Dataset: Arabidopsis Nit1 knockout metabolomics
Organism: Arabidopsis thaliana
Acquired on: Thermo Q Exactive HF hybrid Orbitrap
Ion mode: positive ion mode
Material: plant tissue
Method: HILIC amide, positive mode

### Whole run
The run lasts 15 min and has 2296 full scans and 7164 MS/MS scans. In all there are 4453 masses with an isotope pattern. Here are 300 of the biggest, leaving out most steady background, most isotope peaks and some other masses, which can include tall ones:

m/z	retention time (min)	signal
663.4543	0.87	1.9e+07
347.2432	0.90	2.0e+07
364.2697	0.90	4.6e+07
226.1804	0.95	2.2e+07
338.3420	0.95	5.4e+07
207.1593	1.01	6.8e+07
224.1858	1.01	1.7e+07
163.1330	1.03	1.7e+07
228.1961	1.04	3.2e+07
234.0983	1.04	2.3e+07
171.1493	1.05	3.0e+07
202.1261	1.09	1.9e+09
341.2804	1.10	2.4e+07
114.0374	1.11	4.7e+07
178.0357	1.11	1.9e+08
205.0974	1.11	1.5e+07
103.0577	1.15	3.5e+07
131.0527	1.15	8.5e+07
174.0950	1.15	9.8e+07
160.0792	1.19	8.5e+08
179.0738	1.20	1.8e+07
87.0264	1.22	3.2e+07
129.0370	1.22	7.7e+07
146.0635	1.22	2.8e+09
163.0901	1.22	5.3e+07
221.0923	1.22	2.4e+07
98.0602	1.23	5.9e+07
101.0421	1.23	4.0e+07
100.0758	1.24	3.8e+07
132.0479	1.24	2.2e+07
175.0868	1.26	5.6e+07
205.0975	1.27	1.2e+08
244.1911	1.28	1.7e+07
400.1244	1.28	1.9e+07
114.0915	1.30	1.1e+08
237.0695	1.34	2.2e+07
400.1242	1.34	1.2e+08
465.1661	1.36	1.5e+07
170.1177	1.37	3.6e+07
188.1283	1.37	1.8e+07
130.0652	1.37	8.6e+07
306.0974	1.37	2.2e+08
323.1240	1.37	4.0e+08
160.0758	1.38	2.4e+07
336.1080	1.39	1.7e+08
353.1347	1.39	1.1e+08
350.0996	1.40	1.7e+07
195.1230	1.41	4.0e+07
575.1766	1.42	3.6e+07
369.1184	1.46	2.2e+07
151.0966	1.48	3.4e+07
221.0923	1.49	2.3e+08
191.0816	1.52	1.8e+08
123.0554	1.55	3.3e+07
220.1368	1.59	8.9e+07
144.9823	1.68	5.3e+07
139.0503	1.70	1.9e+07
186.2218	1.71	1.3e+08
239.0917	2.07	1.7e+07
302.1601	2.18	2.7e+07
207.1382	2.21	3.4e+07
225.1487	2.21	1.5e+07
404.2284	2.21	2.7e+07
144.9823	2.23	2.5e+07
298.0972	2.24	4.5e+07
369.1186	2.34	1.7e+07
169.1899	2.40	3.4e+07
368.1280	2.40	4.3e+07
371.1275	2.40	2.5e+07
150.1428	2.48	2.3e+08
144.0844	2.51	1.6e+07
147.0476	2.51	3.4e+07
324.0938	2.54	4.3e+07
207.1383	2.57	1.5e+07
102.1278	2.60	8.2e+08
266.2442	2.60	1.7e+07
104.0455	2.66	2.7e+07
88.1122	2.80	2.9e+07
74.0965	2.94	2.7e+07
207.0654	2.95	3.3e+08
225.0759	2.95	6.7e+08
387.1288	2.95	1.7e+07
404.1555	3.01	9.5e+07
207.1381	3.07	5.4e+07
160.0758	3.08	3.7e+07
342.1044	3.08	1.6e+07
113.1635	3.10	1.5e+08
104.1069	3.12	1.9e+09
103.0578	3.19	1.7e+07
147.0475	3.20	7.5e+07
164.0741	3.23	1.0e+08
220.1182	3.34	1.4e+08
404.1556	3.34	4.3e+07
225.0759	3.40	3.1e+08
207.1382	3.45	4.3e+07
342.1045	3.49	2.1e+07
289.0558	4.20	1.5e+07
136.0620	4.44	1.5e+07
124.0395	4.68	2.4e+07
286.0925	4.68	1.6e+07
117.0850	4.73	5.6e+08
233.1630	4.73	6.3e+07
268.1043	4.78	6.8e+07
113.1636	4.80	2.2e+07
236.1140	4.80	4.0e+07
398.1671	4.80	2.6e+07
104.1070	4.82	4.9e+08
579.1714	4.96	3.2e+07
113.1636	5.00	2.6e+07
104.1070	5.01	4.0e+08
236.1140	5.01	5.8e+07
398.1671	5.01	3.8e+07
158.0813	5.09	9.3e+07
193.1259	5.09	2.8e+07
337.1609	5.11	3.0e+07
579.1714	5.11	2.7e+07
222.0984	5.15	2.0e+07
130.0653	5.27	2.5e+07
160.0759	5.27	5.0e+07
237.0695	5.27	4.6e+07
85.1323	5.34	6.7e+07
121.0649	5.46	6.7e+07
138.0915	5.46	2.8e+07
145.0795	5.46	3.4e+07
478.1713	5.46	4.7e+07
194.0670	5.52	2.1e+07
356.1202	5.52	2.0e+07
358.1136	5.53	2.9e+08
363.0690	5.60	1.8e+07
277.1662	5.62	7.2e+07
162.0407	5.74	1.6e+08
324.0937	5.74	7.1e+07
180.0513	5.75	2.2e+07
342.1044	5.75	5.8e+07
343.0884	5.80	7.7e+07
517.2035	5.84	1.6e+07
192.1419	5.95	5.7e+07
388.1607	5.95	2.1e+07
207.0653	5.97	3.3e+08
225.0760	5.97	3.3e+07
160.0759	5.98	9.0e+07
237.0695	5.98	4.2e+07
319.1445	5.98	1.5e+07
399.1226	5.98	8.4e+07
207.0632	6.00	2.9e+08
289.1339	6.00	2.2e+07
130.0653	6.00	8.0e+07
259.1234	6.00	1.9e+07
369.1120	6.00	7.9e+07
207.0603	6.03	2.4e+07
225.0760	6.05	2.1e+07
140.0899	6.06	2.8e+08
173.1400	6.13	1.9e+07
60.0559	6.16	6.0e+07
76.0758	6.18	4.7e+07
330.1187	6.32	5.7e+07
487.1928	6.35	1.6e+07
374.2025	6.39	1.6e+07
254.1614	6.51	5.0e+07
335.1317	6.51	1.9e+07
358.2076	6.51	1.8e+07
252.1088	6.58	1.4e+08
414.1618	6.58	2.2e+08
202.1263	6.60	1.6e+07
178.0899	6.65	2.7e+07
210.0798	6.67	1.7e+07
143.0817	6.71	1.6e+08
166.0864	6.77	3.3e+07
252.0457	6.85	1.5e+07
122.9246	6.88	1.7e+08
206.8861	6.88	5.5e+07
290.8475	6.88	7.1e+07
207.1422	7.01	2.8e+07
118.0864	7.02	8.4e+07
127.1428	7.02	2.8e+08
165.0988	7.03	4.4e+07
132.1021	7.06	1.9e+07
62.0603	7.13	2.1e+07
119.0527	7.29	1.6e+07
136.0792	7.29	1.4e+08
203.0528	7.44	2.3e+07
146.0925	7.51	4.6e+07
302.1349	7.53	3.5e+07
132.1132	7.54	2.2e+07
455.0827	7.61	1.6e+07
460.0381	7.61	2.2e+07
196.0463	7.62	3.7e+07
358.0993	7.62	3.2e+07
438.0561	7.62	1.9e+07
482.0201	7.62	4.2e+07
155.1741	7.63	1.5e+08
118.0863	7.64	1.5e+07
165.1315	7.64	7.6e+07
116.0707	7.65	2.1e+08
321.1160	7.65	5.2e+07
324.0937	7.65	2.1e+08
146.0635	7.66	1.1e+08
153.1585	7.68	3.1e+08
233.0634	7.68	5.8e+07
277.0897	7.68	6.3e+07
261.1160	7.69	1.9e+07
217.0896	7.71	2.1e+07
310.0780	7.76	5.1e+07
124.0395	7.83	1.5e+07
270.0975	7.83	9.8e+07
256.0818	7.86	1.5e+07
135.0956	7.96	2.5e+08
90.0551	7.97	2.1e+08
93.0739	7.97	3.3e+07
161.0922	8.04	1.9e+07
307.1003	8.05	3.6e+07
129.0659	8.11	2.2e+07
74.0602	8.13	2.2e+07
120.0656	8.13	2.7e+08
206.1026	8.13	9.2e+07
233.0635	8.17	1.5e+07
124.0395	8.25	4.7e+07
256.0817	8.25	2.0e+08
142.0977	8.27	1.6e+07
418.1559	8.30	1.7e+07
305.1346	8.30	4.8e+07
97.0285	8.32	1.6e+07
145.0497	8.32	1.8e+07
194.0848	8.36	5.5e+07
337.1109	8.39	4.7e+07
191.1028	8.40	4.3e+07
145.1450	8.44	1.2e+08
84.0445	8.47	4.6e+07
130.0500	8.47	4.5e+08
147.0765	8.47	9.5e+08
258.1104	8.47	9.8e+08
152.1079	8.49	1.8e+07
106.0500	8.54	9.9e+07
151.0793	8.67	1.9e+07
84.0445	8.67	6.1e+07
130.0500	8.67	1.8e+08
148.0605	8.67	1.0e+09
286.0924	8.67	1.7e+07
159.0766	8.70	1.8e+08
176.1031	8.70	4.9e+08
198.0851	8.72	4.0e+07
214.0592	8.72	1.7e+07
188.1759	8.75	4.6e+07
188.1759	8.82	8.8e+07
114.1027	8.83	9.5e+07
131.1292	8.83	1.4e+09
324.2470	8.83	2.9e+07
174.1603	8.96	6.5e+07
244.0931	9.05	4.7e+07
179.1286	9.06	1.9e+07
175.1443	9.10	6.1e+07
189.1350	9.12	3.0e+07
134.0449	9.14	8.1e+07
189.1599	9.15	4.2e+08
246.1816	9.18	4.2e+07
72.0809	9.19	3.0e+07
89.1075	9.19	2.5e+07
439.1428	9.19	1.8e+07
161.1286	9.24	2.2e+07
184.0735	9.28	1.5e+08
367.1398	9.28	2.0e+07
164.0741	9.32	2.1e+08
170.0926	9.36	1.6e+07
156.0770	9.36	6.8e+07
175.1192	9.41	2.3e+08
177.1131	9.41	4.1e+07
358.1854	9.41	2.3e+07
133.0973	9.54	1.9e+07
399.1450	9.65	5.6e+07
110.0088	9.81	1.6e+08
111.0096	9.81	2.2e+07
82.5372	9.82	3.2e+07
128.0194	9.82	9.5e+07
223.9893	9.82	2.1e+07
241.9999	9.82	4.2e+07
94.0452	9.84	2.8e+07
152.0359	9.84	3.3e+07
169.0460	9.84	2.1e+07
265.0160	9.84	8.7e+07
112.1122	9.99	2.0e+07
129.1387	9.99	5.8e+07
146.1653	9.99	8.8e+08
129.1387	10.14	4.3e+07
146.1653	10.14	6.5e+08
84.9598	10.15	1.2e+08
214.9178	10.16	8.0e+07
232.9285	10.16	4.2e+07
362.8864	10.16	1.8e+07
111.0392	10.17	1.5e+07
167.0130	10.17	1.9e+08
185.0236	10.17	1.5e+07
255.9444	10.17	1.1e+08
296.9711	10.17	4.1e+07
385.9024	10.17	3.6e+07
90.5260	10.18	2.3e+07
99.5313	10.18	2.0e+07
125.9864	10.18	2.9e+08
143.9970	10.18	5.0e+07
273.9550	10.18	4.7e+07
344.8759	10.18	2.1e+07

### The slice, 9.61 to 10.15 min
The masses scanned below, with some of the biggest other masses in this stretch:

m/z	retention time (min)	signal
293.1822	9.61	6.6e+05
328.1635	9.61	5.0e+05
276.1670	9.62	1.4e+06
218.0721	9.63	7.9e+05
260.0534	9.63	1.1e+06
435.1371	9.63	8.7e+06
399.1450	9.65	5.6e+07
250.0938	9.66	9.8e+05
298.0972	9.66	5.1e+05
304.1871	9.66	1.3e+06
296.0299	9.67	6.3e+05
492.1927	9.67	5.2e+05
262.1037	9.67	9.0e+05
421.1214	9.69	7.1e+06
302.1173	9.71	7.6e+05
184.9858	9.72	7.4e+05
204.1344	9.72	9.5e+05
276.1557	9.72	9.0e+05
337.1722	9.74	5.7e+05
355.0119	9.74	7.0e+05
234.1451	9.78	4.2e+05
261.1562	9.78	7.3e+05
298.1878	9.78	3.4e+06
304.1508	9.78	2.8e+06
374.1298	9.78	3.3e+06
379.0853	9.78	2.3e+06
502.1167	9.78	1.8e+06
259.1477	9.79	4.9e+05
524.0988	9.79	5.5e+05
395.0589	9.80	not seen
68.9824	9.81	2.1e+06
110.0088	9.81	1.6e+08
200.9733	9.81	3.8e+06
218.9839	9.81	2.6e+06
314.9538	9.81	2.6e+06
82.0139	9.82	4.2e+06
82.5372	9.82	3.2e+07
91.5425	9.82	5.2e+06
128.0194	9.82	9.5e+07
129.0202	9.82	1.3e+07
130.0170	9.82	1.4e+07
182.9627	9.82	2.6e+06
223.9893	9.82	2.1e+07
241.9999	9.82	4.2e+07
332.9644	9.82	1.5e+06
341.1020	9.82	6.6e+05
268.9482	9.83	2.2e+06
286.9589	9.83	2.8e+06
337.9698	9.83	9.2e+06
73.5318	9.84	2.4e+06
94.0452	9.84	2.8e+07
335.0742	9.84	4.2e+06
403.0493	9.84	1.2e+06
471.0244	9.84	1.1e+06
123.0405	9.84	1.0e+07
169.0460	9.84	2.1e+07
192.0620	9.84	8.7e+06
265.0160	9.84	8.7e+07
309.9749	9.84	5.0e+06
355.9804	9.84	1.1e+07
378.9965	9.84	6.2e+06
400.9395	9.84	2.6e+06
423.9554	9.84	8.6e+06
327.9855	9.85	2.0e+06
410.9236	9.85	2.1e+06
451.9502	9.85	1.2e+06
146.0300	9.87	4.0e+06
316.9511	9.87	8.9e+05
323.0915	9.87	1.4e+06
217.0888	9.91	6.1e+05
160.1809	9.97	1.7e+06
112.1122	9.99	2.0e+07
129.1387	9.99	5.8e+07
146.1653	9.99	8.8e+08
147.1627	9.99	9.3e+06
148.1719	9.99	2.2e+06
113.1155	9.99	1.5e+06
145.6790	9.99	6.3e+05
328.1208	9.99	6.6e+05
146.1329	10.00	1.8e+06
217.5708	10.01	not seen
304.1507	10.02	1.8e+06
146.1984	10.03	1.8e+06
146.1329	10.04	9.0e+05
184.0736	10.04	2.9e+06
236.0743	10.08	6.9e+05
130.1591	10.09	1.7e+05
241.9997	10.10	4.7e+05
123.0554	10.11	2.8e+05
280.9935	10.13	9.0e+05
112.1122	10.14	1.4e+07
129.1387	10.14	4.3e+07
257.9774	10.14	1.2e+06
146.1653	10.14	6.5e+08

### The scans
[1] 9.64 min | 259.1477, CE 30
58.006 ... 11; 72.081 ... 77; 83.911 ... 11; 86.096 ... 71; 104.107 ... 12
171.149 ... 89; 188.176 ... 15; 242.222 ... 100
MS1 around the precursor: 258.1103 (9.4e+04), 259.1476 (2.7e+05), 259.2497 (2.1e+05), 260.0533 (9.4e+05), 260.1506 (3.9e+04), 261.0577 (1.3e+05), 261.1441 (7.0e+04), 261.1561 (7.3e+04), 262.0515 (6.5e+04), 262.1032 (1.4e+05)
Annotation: Best ion formula, uncertain: C12H23N2O2S+. A better scan would help confirm this.
Annotated peaks:
- 72.081 C4H10N+
- 86.096 C5H12N+
- 104.107 C5H14NO+
- 171.149 C9H19N2O+ loss of C3H4OS

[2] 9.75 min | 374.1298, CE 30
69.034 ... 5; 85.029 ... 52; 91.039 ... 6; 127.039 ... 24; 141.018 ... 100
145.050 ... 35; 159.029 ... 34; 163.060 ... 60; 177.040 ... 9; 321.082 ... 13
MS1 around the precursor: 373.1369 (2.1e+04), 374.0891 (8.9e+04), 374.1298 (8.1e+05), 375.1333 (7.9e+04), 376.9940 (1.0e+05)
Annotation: Likely formula C12H20O12 ([M+NH4]+, ion C12H24NO12+). Class: Organooxygen compounds.
Annotated peaks:
- 69.034 C4H5O+
- 85.029 C4H5O2+
- 91.039 C3H7O3+
- 127.039 C6H7O3+
- 141.018 C6H5O4+
- 145.050 C6H9O4+
- 159.029 C6H7O5+
- 163.060 C6H11O5+
- 177.040 C6H9O6+
- 321.082 C12H17O10+ loss of 2 H2O + NH3

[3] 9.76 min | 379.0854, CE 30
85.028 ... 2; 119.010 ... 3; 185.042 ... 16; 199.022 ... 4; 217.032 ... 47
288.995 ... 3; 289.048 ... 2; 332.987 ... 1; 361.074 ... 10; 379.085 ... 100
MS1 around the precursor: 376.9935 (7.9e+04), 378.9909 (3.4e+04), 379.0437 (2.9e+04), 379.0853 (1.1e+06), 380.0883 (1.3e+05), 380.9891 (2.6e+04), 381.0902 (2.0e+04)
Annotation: Comes out with scan 2, and the two masses fit one molecule, C12H20O12, as [M+NH4]+ there and [M+Na]+ here. So this ion is probably C12H20NaO12+.
Annotated peaks:
- 119.010 C5H4NaO2+
- 185.042 C6H10NaO5+
- 199.022 C6H8NaO6+
- 217.032 C6H10NaO7+
- 361.074 C12H18NaO11+ loss of H2O
- 379.085 C12H20NaO12+ precursor

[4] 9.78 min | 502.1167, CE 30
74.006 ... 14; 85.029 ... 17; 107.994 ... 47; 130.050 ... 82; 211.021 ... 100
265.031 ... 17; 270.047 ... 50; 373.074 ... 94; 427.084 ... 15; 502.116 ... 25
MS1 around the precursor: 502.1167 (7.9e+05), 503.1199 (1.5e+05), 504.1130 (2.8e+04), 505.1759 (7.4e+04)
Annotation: Likely formula C16H27N3O11S2 ([M+H]+, ion C16H28N3O11S2+). Class: Carboxylic acids and derivatives.
Possible structures for C16H27N3O11S2 [M+H]+ (probability):
- 0.22 NC(CCC(=O)NC(CSSC1OC(CO)C(O)C(O)C1O)C(=O)NCC(=O)O)C(=O)O (in silico)
- 0.78 something else
Annotated peaks:
- 74.006 C2H4NS+
- 85.029 C4H5O2+
- 130.050 C5H8NO3+
- 373.074 C11H21N2O8S2+
- 427.084 C14H23N2O9S2+ loss of C2H5NO2
- 502.116 C16H28N3O11S2+ precursor

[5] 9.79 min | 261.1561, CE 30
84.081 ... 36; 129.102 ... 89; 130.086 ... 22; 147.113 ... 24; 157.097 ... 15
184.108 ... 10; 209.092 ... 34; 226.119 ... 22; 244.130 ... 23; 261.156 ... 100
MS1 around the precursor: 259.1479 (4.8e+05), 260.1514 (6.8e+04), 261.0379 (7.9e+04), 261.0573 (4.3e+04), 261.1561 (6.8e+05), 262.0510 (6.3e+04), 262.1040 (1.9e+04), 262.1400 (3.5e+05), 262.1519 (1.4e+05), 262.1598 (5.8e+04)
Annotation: Tentatively Asparaginyl-Lysine, NCCCCC(NC(=O)C(N)CC(N)=O)C(=O)O or a related isomer (C10H20N4O4, [M+H]+). Class: Carboxylic acids and derivatives.
Annotated peaks:
- 84.081 C5H10N+
- 129.102 C6H13N2O+
- 130.086 C6H12NO2+
- 147.113 C6H15N2O2+
- 157.097 C7H13N2O2+
- 184.108 C8H14N3O2+ loss of C2H7NO2
- 226.119 C10H16N3O3+ loss of H2O + NH3
- 244.130 C10H18N3O4+ loss of NH3
- 261.156 C10H21N4O4+ precursor

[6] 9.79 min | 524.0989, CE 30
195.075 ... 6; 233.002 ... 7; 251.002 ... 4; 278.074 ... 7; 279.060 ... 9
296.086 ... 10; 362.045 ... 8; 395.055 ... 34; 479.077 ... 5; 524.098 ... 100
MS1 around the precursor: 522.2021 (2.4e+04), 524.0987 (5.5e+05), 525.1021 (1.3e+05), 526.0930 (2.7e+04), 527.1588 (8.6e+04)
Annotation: Appears at about the same time as scan 4, and the two masses fit one molecule, C16H27N3O11S2, as [M+H]+ there and [M+Na]+ here. That would make the ion C16H27N3NaO11S2+.
Possible structures for C16H27N3O11S2 [M+Na]+ (probability):
- 0.22 NC(CCC(=O)NC(CSSC1OC(CO)C(O)C(O)C1O)C(=O)NCC(=O)O)C(=O)O (in silico)
- 0.78 something else
Annotated peaks:
- 279.060 C11H16N2NaOS2+
- 362.045 C10H17N3NaO6S2+
- 395.055 C11H20N2NaO8S2+
- 479.077 C15H24N2NaO10S2+ loss of CH3NO
- 524.098 C16H27N3NaO11S2+ precursor

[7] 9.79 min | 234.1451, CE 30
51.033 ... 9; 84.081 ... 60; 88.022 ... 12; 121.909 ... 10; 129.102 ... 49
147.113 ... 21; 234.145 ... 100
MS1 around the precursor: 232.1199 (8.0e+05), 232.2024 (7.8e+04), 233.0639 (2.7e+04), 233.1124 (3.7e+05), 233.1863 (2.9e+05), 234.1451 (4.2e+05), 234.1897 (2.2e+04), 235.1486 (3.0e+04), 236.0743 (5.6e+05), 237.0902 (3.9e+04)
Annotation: [M+H]+ of C9H19N3O4; probably Seryl-lysine, NCCCCC(NC(=O)C(N)CO)C(=O)O or a near isomer. Class: Carboxylic acids and derivatives.
Annotated peaks:
- 84.081 C5H10N+
- 129.102 C6H13N2O+
- 147.113 C6H15N2O2+ loss of C3H5NO2
- 234.145 C9H20N3O4+ precursor

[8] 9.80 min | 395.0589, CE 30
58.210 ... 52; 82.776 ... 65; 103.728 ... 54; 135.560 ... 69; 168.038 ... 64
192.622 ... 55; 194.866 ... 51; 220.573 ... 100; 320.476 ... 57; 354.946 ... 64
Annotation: Composition C12H20KO12+; not identified further. This ion alone may not settle the call. Much of the strong signal is not assigned to this ion.

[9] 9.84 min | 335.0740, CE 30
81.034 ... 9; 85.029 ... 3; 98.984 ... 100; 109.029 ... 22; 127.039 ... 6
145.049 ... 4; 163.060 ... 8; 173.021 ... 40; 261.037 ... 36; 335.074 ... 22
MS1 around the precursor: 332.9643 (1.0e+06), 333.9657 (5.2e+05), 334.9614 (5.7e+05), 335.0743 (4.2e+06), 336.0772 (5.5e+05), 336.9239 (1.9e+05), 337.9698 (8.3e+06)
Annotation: Likely formula C9H19O11P ([M+H]+, ion C9H20O11P+). Class: Glycerophospholipids.
Possible structures for C9H19O11P [M+H]+ (probability):
- 0.39 Glycerylphosphoinositol, O=P(O)(OCC(O)CO)OC1C(O)C(O)C(O)C(O)C1O
- 0.04 O=P(O)(OCC(O)CO)OC1OC(CO)C(O)C(O)C1O
- 0.03 O=P(O)(OC(CO)CO)OC1C(O)C(O)C(O)C(O)C1O (in silico)
- 0.54 something else
Annotated peaks:
- 81.034 C5H5O+
- 98.984 H4O4P+
- 109.029 C6H5O2+
- 127.039 C6H7O3+
- 163.060 C6H11O5+
- 173.021 C3H10O6P+
- 261.037 C6H14O9P+ loss of C3H6O2
- 335.074 C9H20O11P+ precursor

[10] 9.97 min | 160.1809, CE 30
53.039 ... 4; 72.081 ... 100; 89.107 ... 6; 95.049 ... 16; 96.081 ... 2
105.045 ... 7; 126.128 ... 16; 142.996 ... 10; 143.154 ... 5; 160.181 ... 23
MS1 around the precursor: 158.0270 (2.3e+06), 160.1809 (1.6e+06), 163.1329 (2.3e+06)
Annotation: Composition C8H22N3+; not identified further. Class: Organonitrogen compounds.
Annotated peaks:
- 53.039 C4H5+
- 72.081 C4H10N+ loss of C4H12N2
- 89.107 C4H13N2+ loss of C4H9N
- 143.154 C8H19N2+ loss of NH3
- 160.181 C8H22N3+ precursor

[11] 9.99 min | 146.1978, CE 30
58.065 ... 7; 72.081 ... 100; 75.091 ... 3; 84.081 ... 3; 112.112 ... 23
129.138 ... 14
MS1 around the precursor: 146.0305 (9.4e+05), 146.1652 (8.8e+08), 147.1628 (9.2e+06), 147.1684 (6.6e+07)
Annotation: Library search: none. No confident formula. The spectrum may be mixed.

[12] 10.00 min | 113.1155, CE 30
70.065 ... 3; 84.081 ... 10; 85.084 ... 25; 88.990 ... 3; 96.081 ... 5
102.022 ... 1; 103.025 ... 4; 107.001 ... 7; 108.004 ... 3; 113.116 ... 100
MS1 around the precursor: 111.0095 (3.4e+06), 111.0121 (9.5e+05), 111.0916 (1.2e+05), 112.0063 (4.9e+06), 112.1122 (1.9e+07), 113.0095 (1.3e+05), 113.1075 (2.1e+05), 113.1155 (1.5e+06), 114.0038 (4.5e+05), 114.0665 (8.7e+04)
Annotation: Composition C7H14N+; not identified further. The selected precursor is its M+1 isotope peak.

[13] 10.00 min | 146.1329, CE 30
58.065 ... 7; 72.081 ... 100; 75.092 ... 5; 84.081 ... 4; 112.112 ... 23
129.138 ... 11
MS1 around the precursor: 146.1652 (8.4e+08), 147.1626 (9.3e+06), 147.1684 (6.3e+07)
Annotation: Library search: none. No confident formula. The spectrum may be mixed.

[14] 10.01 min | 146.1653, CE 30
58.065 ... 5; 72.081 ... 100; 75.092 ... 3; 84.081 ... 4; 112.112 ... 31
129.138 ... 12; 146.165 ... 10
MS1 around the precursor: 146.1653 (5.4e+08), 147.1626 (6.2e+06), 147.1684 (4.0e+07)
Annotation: Level 2: spermidine | C7H19N3 | [M+H]+ | NCCCCNCCCN A positional isomer or stereoisomer could give the same spectrum. Class: Organic nitrogen compounds > Organonitrogen compounds.
Annotated peaks:
- 58.065 C3H8N+ loss of C4H12N2
- 72.081 C4H10N+ (piece *CCCCN)
- 75.092 C3H11N2+ loss of C4H9N
- 129.138 C7H17N2+ loss of NH3
- 146.165 C7H20N3+ precursor

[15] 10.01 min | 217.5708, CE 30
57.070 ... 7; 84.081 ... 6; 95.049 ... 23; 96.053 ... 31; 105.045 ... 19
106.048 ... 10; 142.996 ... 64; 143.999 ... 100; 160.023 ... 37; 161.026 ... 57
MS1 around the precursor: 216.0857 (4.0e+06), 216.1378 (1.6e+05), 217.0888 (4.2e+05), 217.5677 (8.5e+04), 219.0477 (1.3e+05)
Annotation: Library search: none. No confident formula.

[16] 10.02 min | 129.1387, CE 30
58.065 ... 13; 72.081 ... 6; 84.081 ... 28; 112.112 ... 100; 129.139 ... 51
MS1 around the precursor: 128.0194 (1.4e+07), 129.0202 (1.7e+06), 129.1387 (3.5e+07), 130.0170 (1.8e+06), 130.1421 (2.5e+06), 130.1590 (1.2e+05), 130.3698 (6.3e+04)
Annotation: Elutes with scan 14, and the two masses fit one molecule, C7H19N3, as [M+H]+ there and [M+H-NH3]+ here. That would make the ion C7H17N2+.
Possible structures for C7H16N2 [M+H]+ (probability):
- 0.23 3-pyrrolidin-1-ylpropan-1-amine, NCCCN1CCCC1
- 0.77 something else
Annotated peaks:
- 58.065 C3H8N+ loss of C4H9N
- 72.081 C4H10N+ loss of C3H7N
- 84.081 C5H10N+ loss of C2H7N
- 112.112 C7H14N+ loss of NH3
- 129.139 C7H17N2+ precursor

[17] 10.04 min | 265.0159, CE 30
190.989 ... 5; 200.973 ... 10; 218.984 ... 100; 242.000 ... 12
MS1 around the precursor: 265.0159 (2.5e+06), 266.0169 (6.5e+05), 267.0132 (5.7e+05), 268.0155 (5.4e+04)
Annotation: Reads as metal adduct ion.

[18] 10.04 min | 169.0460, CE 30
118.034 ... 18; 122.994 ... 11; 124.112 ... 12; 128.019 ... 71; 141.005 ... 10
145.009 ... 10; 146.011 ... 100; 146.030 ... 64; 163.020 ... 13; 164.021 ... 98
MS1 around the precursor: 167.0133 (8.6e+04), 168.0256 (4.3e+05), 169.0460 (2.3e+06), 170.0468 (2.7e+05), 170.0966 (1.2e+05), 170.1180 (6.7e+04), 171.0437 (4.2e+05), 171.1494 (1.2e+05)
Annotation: Likely magnesium adduct ion: MgC5H9N2O3+. A better scan would help confirm this.

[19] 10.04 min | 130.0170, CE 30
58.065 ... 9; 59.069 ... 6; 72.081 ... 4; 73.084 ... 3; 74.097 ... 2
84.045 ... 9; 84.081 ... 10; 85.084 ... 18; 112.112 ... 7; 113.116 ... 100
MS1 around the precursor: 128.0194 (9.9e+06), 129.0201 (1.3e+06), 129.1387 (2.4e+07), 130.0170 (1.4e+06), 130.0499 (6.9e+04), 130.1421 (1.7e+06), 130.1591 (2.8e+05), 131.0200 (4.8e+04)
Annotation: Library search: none. No confident formula. The spectrum may be mixed.

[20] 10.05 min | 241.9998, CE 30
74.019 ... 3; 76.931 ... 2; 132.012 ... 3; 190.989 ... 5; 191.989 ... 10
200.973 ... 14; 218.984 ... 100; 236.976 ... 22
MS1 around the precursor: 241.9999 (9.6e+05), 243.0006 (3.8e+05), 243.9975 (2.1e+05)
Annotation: Reads as inorganic or metal-containing ion.

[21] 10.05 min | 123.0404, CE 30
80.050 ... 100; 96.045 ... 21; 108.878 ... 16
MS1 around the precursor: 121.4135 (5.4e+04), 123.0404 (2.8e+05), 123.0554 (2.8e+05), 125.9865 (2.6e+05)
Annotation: Likely magnesium adduct ion: MgC4H7N2O+. A better scan would help confirm this.

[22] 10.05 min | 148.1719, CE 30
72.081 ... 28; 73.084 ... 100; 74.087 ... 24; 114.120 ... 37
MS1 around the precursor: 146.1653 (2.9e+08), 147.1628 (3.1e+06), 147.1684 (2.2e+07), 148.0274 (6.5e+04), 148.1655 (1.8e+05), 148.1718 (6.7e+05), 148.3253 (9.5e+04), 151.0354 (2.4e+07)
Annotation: Best ion formula, uncertain: C7H20N3+. The selected precursor is its M+2 isotope peak.

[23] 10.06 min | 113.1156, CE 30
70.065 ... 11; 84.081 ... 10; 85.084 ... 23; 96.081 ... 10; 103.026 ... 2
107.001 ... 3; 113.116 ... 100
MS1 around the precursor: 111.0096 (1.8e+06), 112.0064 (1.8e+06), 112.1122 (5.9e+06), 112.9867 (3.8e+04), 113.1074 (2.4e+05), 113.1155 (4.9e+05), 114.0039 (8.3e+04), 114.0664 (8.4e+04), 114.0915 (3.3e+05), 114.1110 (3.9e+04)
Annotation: Composition C7H14N+; not identified further. The selected precursor is its M+1 isotope peak.

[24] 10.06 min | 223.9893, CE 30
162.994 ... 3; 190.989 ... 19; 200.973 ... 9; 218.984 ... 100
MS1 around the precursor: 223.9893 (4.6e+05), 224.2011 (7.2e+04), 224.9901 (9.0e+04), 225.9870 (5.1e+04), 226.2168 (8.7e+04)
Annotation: Reads as metal adduct ion.

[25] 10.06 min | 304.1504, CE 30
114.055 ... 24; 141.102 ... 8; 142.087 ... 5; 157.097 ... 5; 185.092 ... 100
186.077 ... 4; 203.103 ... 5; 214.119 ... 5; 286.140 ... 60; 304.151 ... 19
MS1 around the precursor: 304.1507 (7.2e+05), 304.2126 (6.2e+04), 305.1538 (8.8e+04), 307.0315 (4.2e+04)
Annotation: Likely Nicotianamine, NC(CCNC(CCN1CCC1C(=O)O)C(=O)O)C(=O)O (C12H21N3O6, [M+H]+). Class: Carboxylic acids and derivatives.
Possible structures for C12H21N3O6 [M+H]+ (probability):
- 0.76 Nicotianamine, NC(CCNC(CCN1CCC1C(=O)O)C(=O)O)C(=O)O
- 0.24 something else
Annotated peaks:
- 114.055 C5H8NO2+ (piece *CN1CCC1C(=O)O)
- 141.102 C7H13N2O+
- 142.087 C7H12NO2+
- 157.097 C7H13N2O2+
- 185.092 C8H13N2O3+
- 186.077 C8H12NO4+ (piece *C(CCN1CCC1C(=O)O)C(=O)O)
- 203.103 C8H15N2O4+
- 214.119 C9H16N3O3+ loss of C3H6O3
- 286.140 C12H20N3O5+ loss of H2O
- 304.151 C12H22N3O6+ precursor

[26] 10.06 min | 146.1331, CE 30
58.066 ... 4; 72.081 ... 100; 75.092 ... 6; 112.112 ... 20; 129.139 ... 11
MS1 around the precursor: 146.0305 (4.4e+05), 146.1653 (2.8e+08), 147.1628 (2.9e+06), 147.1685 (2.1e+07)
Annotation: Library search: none. No confident formula. The spectrum may be mixed.

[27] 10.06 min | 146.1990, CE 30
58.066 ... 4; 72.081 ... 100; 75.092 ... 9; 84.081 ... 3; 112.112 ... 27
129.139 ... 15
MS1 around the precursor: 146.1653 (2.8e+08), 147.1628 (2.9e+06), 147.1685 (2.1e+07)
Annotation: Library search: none. No confident formula. The spectrum may be mixed.

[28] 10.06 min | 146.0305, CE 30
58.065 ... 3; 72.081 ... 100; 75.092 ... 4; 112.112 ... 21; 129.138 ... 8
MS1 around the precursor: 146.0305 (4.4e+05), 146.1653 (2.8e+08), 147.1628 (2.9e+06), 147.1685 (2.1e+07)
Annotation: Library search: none. No confident formula. The spectrum may be mixed.

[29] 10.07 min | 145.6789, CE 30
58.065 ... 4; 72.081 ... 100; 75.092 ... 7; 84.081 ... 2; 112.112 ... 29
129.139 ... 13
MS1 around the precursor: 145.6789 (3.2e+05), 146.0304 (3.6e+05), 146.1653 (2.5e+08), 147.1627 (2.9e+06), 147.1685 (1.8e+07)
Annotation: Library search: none. No confident formula. The spectrum may be mixed.

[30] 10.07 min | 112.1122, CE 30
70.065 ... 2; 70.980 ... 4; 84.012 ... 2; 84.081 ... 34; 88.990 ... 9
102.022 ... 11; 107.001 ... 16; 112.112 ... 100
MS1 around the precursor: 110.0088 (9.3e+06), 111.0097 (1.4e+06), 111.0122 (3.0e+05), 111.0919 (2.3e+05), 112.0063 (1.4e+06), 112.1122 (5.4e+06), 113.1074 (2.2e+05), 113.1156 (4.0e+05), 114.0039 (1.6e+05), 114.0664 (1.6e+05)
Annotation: Composition C7H14N+; not identified further. Possibly formed in the source.

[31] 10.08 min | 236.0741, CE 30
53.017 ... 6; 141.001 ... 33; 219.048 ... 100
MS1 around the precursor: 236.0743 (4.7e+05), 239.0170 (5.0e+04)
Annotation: Composition C12H14NO2S+; not identified further.
Annotated peaks:
- 141.001 C6H5O2S+ loss of C6H9N
- 219.048 C12H11O2S+ loss of NH3

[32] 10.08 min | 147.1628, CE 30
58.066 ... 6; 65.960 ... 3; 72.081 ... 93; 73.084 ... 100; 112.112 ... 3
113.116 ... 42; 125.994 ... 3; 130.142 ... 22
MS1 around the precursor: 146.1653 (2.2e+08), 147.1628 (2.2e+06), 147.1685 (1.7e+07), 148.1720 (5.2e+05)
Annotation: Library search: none. No confident formula. Low-mass fragments fit 58.066 C3H8N+. The spectrum may be mixed.

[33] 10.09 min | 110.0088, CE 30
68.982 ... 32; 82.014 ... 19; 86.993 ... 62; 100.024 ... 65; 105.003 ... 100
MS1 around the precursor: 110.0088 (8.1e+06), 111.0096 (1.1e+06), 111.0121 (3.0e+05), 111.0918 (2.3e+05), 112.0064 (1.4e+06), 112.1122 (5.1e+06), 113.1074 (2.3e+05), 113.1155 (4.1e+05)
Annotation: Likely magnesium adduct ion: MgC3H4NO2+.

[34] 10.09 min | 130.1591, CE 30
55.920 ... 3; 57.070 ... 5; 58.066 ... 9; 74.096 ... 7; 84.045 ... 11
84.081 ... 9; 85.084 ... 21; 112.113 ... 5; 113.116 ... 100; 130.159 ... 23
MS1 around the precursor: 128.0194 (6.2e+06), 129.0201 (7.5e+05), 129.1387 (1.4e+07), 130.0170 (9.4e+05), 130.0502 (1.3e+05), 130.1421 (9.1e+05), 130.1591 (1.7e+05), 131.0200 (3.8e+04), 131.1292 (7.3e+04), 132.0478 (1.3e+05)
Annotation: Best ion formula, uncertain: C8H20N+. Much of the strong signal is not assigned to this ion. The spectrum may be mixed.

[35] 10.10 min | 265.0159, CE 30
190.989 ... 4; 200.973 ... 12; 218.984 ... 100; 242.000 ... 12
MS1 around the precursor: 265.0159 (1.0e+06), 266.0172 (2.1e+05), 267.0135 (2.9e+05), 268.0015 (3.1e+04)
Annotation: Reads as metal adduct ion.

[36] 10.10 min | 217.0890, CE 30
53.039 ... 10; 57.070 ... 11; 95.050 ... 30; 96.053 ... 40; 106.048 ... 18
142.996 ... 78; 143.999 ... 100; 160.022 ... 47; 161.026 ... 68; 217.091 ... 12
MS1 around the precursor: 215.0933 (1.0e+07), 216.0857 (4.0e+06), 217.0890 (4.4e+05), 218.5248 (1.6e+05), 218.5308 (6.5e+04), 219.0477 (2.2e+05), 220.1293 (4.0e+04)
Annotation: Likely magnesium adduct ion: MgC4H16N3O4Na+.

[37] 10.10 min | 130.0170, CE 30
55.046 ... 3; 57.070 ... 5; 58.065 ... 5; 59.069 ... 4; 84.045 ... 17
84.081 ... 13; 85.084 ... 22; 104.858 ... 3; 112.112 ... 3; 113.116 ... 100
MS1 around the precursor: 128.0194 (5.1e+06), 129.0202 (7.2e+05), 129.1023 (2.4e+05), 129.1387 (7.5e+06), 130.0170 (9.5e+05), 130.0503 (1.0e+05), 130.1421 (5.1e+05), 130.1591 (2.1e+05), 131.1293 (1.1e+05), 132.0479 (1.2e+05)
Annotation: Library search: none. No confident formula.

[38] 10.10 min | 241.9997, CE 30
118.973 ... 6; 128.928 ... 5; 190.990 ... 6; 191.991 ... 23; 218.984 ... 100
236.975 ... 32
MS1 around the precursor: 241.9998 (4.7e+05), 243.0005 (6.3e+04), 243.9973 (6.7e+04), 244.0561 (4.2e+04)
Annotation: Reads as inorganic or metal-containing ion.

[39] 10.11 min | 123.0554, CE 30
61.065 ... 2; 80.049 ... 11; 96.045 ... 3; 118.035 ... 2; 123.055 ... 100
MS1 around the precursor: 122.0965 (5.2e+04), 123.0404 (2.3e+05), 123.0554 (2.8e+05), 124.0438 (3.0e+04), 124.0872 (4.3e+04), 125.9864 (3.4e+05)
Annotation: Likely formula C6H6N2O ([M+H]+, ion C6H7N2O+).
Annotated peaks:
- 80.049 C5H6N+ loss of HNCO
- 96.045 C5H6NO+ loss of HCN
- 123.055 C6H7N2O+ precursor

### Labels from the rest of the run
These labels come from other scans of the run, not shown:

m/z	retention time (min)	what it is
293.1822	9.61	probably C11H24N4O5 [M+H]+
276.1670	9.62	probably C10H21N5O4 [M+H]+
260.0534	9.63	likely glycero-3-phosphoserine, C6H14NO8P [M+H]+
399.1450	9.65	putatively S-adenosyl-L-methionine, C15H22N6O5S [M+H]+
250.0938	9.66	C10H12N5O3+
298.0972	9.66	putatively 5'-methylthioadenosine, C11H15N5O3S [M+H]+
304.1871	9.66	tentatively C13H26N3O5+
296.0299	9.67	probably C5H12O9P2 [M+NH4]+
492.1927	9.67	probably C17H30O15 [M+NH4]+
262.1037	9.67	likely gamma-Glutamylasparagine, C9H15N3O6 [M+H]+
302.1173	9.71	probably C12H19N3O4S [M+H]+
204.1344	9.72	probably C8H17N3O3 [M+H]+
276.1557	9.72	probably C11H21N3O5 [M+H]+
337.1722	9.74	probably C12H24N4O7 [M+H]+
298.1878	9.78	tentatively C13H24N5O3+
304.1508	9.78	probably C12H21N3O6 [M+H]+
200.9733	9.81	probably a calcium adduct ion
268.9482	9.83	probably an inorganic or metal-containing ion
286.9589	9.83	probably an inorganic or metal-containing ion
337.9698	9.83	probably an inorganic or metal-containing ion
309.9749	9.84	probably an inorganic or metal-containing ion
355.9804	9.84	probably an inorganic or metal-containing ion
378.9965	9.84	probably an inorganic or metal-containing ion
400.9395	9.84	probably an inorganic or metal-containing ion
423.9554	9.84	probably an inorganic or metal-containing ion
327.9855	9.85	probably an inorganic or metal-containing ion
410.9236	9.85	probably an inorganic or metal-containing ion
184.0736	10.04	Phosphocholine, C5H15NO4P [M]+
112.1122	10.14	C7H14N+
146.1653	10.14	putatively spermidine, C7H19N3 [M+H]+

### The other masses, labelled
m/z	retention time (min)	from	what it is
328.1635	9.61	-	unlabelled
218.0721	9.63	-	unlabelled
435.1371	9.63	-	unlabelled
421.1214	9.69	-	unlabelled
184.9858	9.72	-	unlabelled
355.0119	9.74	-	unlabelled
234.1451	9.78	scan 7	likely Seryl-lysine or an isomer, C9H19N3O4 [M+H]+
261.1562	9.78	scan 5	tentatively Asparaginyl-Lysine or an isomer, C10H20N4O4 [M+H]+
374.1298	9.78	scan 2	probably C12H20O12 [M+NH4]+
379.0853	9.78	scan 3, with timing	probably [M+Na]+ of the molecule that gives 374.1298 (C12H20O12)
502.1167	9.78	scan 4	probably C16H27N3O11S2 [M+H]+
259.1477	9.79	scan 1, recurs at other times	tentatively C12H23N2O2S+ (perhaps background, or a peak's tail)
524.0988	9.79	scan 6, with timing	probably [M+Na]+ of the molecule that gives 502.1167 (C16H27N3O11S2)
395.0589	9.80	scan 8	probably C12H20KO12+ (the spectrum may be mixed) (not in the survey scan, so doubtful)
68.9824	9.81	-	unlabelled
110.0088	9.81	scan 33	probably a magnesium adduct ion
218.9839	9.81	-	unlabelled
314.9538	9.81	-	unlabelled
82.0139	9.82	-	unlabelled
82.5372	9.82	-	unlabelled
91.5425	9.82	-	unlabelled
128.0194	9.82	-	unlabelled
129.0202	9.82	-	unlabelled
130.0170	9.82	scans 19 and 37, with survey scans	probably an isotope peak of 128.0194
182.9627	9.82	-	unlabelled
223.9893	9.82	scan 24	probably a metal adduct ion
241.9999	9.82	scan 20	probably an inorganic or metal-containing ion
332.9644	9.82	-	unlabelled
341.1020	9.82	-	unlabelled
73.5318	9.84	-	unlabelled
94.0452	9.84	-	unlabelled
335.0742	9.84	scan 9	probably C9H19O11P [M+H]+
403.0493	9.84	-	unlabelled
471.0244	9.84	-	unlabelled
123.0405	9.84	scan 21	probably a magnesium adduct ion
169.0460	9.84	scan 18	probably a magnesium adduct ion
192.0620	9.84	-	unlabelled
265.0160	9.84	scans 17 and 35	probably a metal adduct ion
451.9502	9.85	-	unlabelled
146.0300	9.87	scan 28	unlabelled
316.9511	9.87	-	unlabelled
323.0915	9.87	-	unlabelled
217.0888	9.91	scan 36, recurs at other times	probably a magnesium adduct ion (perhaps background, or a peak's tail)
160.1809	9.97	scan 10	C8H22N3+
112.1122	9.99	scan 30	probably C7H14N+
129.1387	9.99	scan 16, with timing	probably [M+H-NH3]+ of the molecule that gives 146.1653 (putatively spermidine)
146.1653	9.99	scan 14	putatively spermidine, C7H19N3 [M+H]+
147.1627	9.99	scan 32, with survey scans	probably an isotope peak of 146.1653
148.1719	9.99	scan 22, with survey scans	probably an isotope peak of 146.1653
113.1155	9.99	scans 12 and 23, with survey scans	probably an isotope peak of 112.1122
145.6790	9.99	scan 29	unlabelled
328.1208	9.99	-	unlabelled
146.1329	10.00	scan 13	unlabelled
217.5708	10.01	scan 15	unlabelled
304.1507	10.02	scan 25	likely Nicotianamine, C12H21N3O6 [M+H]+
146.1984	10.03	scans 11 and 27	unlabelled
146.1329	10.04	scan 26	unlabelled
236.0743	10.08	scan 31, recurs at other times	C12H14NO2S+ (perhaps background, or a peak's tail)
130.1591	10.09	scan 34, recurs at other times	tentatively C8H20N+ (the spectrum may be mixed) (perhaps background, or a peak's tail)
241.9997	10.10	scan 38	probably an inorganic or metal-containing ion
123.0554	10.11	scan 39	probably C6H6N2O [M+H]+
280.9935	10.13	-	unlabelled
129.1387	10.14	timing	probably [M+H-NH3]+ of the molecule that gives 146.1653 (putatively spermidine)
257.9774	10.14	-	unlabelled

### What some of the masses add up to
- At 9.78 min, 2 masses probably come from one molecule, C12H20O12: 374.1298 [M+NH4]+ and 379.0853 [M+Na]+.
- At 9.78 min, 2 masses probably come from one molecule, C16H27N3O11S2: 502.1167 [M+H]+ and 524.0988 [M+Na]+.
- At 9.99 min, 2 masses probably come from one molecule, putatively spermidine (C7H19N3): 146.1653 [M+H]+ and 129.1387 [M+H-NH3]+.
- At 10.14 min, 2 masses probably come from one molecule, putatively spermidine (C7H19N3): 146.1653 [M+H]+ and 129.1387 [M+H-NH3]+.